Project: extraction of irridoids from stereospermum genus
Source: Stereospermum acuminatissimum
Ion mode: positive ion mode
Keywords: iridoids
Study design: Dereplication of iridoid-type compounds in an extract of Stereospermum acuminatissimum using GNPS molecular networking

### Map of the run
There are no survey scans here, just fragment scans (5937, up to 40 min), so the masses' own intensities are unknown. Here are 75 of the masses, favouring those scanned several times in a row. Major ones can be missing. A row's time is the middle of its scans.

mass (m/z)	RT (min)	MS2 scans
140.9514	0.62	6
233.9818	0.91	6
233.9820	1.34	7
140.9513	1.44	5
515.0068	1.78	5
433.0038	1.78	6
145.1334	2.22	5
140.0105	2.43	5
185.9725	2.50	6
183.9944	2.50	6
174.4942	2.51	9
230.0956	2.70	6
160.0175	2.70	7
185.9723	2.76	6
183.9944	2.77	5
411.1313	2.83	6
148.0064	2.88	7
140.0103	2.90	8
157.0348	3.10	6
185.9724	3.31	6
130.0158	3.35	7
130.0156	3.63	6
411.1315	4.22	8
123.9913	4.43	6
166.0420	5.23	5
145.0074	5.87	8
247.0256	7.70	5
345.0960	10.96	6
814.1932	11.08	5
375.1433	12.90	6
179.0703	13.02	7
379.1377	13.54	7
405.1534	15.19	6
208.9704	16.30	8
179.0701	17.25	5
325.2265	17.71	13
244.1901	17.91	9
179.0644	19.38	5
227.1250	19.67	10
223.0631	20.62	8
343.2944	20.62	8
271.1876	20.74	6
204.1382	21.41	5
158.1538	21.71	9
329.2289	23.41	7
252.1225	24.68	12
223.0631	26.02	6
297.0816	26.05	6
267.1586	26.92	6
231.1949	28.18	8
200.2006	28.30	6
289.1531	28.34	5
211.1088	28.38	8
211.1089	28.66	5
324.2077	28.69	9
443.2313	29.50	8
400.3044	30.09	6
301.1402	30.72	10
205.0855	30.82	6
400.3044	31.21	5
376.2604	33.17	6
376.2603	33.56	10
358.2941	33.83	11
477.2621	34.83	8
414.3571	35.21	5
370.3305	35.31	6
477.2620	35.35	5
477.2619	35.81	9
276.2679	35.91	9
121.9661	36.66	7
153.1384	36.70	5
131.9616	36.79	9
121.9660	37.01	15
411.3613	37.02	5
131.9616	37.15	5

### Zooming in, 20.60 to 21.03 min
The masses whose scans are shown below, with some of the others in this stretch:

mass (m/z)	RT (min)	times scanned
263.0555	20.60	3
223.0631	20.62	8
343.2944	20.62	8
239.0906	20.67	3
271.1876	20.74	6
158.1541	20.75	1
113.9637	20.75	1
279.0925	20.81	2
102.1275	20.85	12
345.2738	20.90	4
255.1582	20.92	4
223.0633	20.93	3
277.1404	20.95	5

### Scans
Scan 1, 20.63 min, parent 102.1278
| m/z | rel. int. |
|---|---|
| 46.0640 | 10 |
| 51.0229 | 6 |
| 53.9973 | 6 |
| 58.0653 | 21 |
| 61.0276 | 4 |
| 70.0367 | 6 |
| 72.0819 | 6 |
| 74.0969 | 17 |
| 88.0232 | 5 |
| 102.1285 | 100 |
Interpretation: Ion formula C6H16N+; adduct and structure open. A better scan would help confirm this.

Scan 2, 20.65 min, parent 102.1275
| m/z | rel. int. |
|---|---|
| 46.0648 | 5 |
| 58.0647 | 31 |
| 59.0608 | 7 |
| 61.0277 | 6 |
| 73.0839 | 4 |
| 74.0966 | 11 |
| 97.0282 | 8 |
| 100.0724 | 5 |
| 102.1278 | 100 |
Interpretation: Tentatively Triethylamine, CCN(CC)CC (C6H15N, [M+H]+). Confidence 0.66. Likely class: Organonitrogen compounds. A better scan would help confirm this.
Peaks: 46.0648: C2H8N+ (loss of C4H8); 58.0647: C3H8N+ (loss of C3H8); 74.0966: C4H12N+ (loss of C2H4); 102.1278: C6H16N+ precursor
Ranked candidates for C6H15N [M+H]+: Triethylamine, CCN(CC)CC, p=66%; other, p=34%

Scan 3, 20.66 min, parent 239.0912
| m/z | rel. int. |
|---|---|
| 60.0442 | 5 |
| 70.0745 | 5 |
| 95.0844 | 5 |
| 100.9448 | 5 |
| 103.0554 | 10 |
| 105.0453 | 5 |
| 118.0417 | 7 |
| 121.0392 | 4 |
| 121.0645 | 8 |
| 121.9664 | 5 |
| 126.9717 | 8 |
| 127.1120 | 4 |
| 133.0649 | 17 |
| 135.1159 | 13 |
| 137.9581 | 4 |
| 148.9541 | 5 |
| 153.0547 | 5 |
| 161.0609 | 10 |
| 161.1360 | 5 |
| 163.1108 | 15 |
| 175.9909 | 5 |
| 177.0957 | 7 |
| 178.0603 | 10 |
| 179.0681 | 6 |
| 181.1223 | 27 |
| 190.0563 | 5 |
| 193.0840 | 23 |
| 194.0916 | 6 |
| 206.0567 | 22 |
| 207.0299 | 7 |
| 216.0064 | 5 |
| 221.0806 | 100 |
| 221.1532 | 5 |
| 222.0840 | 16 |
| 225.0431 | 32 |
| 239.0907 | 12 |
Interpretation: Ion formula C12H15O5+; adduct and structure open. Confidence 0.93.
Peaks: 121.0645: C8H9O+ (loss of C4H6O4); 133.0649: C9H9O+ (loss of C3H6O4); 153.0547: C8H9O3+ (loss of C4H6O2); 206.0567: C11H10O4+•; 221.0806: C12H13O4+ (loss of H2O); 239.0907: C12H15O5+ precursor

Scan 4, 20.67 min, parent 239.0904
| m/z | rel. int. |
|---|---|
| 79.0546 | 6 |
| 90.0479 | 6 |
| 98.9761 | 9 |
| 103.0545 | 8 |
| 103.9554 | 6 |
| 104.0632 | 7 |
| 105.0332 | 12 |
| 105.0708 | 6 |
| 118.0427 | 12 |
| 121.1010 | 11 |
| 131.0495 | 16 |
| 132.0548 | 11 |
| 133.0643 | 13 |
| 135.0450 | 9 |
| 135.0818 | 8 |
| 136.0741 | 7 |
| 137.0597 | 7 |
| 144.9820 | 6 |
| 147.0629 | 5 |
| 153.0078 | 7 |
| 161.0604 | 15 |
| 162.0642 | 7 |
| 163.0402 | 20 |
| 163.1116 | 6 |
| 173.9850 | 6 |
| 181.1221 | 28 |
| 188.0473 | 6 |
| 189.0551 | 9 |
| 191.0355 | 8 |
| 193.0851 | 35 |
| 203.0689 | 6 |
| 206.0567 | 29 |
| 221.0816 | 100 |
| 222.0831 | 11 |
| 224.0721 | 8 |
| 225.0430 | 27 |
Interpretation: Ion formula C12H15O5+; adduct and structure open. Confidence 1.00.
Peaks: 79.0546: C6H7+ (loss of C6H8O5); 103.0545: C8H7+ (loss of C4H8O5); 105.0332: C7H5O+ (loss of C5H10O4); 105.0708: C8H9+ (loss of C4H6O5); 121.1010: C9H13+ (loss of C3H2O5); 131.0495: C9H7O+ (loss of C3H8O4); 133.0643: C9H9O+ (loss of C3H6O4); 135.0450: C8H7O2+ (loss of C4H8O3); 137.0597: C8H9O2+ (loss of C4H6O3); 161.0604: C10H9O2+ (loss of C2H6O3); 189.0551: C11H9O3+; 193.0851: C11H13O3+ (loss of CH2O2); 206.0567: C11H10O4+•; 221.0816: C12H13O4+ (loss of H2O)

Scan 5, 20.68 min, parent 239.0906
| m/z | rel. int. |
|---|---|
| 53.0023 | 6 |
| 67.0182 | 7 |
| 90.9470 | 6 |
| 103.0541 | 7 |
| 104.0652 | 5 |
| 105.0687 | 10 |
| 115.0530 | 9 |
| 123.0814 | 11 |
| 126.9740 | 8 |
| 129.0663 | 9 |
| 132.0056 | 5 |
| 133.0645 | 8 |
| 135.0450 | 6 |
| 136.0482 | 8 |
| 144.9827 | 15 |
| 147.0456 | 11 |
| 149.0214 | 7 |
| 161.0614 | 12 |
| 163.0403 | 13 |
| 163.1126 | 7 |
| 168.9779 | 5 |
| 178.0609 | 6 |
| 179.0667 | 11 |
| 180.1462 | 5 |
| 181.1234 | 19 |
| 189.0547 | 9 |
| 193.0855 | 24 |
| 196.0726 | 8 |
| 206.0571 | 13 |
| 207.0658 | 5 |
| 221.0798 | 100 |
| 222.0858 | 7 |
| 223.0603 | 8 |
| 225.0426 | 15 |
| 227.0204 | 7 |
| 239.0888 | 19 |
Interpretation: Ion formula C12H15O5+; adduct and structure open.

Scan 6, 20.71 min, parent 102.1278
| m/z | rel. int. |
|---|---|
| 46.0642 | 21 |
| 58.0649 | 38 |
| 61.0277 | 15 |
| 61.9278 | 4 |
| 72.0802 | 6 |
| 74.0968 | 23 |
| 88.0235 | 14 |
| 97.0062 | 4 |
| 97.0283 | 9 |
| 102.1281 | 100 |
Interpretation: Likely Triethylamine, CCN(CC)CC (C6H15N, [M+H]+). Confidence 0.71. Likely class: Organonitrogen compounds.
Peaks: 46.0642: C2H8N+ (loss of C4H8); 58.0649: C3H8N+ (loss of C3H8); 72.0802: C4H10N+ (loss of C2H6); 74.0968: C4H12N+ (loss of C2H4); 102.1281: C6H16N+ precursor
Ranked candidates for C6H15N [M+H]+: Triethylamine, CCN(CC)CC, p=71%; other, p=29%

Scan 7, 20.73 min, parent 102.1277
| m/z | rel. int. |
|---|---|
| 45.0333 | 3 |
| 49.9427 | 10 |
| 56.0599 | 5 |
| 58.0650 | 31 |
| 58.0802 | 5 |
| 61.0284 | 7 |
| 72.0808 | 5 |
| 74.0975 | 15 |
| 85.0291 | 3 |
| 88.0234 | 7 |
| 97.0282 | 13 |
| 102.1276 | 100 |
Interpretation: Ion formula C6H16N+; adduct and structure open. A better scan would help confirm this.

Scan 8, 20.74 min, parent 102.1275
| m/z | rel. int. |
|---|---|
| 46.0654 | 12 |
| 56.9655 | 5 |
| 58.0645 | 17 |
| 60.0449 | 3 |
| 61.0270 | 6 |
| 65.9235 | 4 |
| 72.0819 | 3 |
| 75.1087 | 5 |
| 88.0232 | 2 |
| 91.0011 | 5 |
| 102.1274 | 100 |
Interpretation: C6H16N+; most likely C6H15N as [M+H]+. No structure assigned.

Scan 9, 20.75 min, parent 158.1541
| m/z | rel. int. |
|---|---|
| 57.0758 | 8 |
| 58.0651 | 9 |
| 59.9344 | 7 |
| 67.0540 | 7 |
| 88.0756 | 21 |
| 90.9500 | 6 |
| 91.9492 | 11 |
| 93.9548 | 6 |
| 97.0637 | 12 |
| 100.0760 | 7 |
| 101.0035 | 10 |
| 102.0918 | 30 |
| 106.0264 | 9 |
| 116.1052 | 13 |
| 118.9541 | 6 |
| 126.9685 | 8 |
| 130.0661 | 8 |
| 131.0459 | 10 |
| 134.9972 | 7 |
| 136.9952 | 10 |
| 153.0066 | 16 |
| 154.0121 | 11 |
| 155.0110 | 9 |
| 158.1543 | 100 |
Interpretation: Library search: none. No formula scored well. Losses from the precursor: C4H8 to 102.0918. By mass alone: 102.0918 C5H12NO+, 100.0760 C5H10NO+, 88.0756 C4H10NO+, 58.0651 C3H8N+.

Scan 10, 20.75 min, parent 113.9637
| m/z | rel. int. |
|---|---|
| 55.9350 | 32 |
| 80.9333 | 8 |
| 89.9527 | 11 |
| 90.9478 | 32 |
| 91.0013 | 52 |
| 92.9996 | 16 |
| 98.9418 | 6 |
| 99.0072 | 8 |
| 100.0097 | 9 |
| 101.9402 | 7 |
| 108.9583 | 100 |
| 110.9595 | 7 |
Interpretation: Likely inorganic or metal-containing ion. Confidence 0.80.

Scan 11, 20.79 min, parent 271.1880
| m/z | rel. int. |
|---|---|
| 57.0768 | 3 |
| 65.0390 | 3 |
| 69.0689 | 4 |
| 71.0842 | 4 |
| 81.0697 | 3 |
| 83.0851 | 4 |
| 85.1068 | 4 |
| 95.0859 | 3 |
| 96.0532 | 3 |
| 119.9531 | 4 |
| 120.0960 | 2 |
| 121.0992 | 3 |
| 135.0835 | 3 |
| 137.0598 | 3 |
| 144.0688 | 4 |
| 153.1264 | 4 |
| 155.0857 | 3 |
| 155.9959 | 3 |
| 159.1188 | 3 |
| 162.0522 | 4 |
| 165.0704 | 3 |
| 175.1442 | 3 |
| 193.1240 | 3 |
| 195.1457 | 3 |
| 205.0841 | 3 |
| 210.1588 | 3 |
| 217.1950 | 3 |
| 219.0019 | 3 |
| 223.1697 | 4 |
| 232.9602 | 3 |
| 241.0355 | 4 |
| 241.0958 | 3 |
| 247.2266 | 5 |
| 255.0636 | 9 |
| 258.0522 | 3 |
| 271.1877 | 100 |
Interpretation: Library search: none. No formula scored well. By mass alone: 83.0851 C6H11+, 65.0390 C5H5+.

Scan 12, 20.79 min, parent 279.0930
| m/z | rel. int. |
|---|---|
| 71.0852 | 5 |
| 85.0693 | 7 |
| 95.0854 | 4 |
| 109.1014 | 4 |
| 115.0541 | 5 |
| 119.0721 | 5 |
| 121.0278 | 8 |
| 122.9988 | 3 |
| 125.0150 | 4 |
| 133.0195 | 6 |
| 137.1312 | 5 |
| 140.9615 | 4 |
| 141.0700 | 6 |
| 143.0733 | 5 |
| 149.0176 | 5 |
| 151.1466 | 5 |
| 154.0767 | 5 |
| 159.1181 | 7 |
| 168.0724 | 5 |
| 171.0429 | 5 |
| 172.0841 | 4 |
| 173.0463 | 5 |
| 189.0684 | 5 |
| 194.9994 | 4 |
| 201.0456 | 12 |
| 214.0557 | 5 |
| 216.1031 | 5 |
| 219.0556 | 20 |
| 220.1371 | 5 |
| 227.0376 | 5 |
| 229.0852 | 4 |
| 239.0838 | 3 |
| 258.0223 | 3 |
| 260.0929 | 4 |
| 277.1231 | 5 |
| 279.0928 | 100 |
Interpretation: Tentative composition C18H16OP+.

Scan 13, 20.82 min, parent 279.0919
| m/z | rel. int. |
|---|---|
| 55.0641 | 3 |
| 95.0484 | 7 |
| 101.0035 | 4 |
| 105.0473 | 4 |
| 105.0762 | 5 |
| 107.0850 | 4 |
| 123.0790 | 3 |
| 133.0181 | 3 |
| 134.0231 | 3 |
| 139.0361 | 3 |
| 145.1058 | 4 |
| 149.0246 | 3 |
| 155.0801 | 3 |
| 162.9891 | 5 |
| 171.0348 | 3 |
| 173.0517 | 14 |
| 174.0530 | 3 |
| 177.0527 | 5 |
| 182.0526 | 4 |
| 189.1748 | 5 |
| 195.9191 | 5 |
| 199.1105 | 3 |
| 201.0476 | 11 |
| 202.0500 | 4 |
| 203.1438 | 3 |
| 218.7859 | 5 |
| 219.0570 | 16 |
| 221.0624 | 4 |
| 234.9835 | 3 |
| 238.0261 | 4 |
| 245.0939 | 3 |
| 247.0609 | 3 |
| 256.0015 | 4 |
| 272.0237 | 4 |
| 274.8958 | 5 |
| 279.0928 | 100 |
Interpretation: Tentative composition C18H16OP+.

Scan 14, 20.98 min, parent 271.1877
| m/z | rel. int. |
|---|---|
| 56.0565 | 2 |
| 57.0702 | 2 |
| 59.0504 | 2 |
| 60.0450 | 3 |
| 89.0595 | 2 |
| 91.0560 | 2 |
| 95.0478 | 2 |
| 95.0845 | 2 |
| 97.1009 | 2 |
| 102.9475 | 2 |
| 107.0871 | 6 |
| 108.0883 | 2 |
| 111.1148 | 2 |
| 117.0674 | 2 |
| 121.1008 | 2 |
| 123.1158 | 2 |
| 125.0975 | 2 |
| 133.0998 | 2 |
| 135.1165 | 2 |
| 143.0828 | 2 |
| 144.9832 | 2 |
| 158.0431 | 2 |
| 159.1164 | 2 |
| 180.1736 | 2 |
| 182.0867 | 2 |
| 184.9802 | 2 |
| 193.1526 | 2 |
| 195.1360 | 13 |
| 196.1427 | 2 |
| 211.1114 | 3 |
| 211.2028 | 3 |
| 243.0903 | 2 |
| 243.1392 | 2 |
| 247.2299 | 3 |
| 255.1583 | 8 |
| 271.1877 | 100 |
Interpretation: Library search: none. No formula scored well. By mass alone: 89.0595 C4H9O2+, 57.0702 C4H9+. Often a marker: 89.0595 (polyethylene glycol unit); isomers are possible.

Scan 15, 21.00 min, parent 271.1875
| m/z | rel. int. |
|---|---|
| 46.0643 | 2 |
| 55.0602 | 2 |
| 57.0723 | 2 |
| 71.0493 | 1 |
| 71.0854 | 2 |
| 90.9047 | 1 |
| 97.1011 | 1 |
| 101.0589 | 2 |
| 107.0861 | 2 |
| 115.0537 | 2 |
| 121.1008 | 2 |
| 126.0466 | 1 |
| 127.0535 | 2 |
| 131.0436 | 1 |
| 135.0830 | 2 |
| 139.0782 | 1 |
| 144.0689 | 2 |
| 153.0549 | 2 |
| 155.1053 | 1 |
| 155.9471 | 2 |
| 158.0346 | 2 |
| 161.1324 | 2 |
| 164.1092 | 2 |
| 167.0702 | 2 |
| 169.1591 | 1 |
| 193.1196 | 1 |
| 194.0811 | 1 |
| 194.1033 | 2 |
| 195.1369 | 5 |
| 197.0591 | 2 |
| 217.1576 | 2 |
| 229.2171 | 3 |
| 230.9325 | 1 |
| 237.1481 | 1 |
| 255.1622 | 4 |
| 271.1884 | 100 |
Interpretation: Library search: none. No formula scored well. Losses from the precursor: 3 H2O to 217.1576. By mass alone: 71.0854 C5H11+, 71.0493 C4H7O+.

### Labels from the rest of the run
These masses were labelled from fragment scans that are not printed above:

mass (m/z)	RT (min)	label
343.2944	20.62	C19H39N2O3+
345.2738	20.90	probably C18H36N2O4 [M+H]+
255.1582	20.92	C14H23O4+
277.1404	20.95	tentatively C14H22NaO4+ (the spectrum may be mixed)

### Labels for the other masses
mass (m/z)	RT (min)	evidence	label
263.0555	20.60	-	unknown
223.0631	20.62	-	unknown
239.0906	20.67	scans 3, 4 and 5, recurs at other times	C12H15O5+ (perhaps background, or a peak's tail)
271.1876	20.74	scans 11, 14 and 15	unknown
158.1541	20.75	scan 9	unknown
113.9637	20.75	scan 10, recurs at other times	probably an inorganic or metal-containing ion (perhaps background, or a peak's tail)
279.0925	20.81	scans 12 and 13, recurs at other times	tentatively C18H16OP+ (perhaps background, or a peak's tail)
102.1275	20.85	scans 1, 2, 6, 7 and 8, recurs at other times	likely Triethylamine, C6H15N [M+H]+, usually a lab contaminant (perhaps background, or a peak's tail)
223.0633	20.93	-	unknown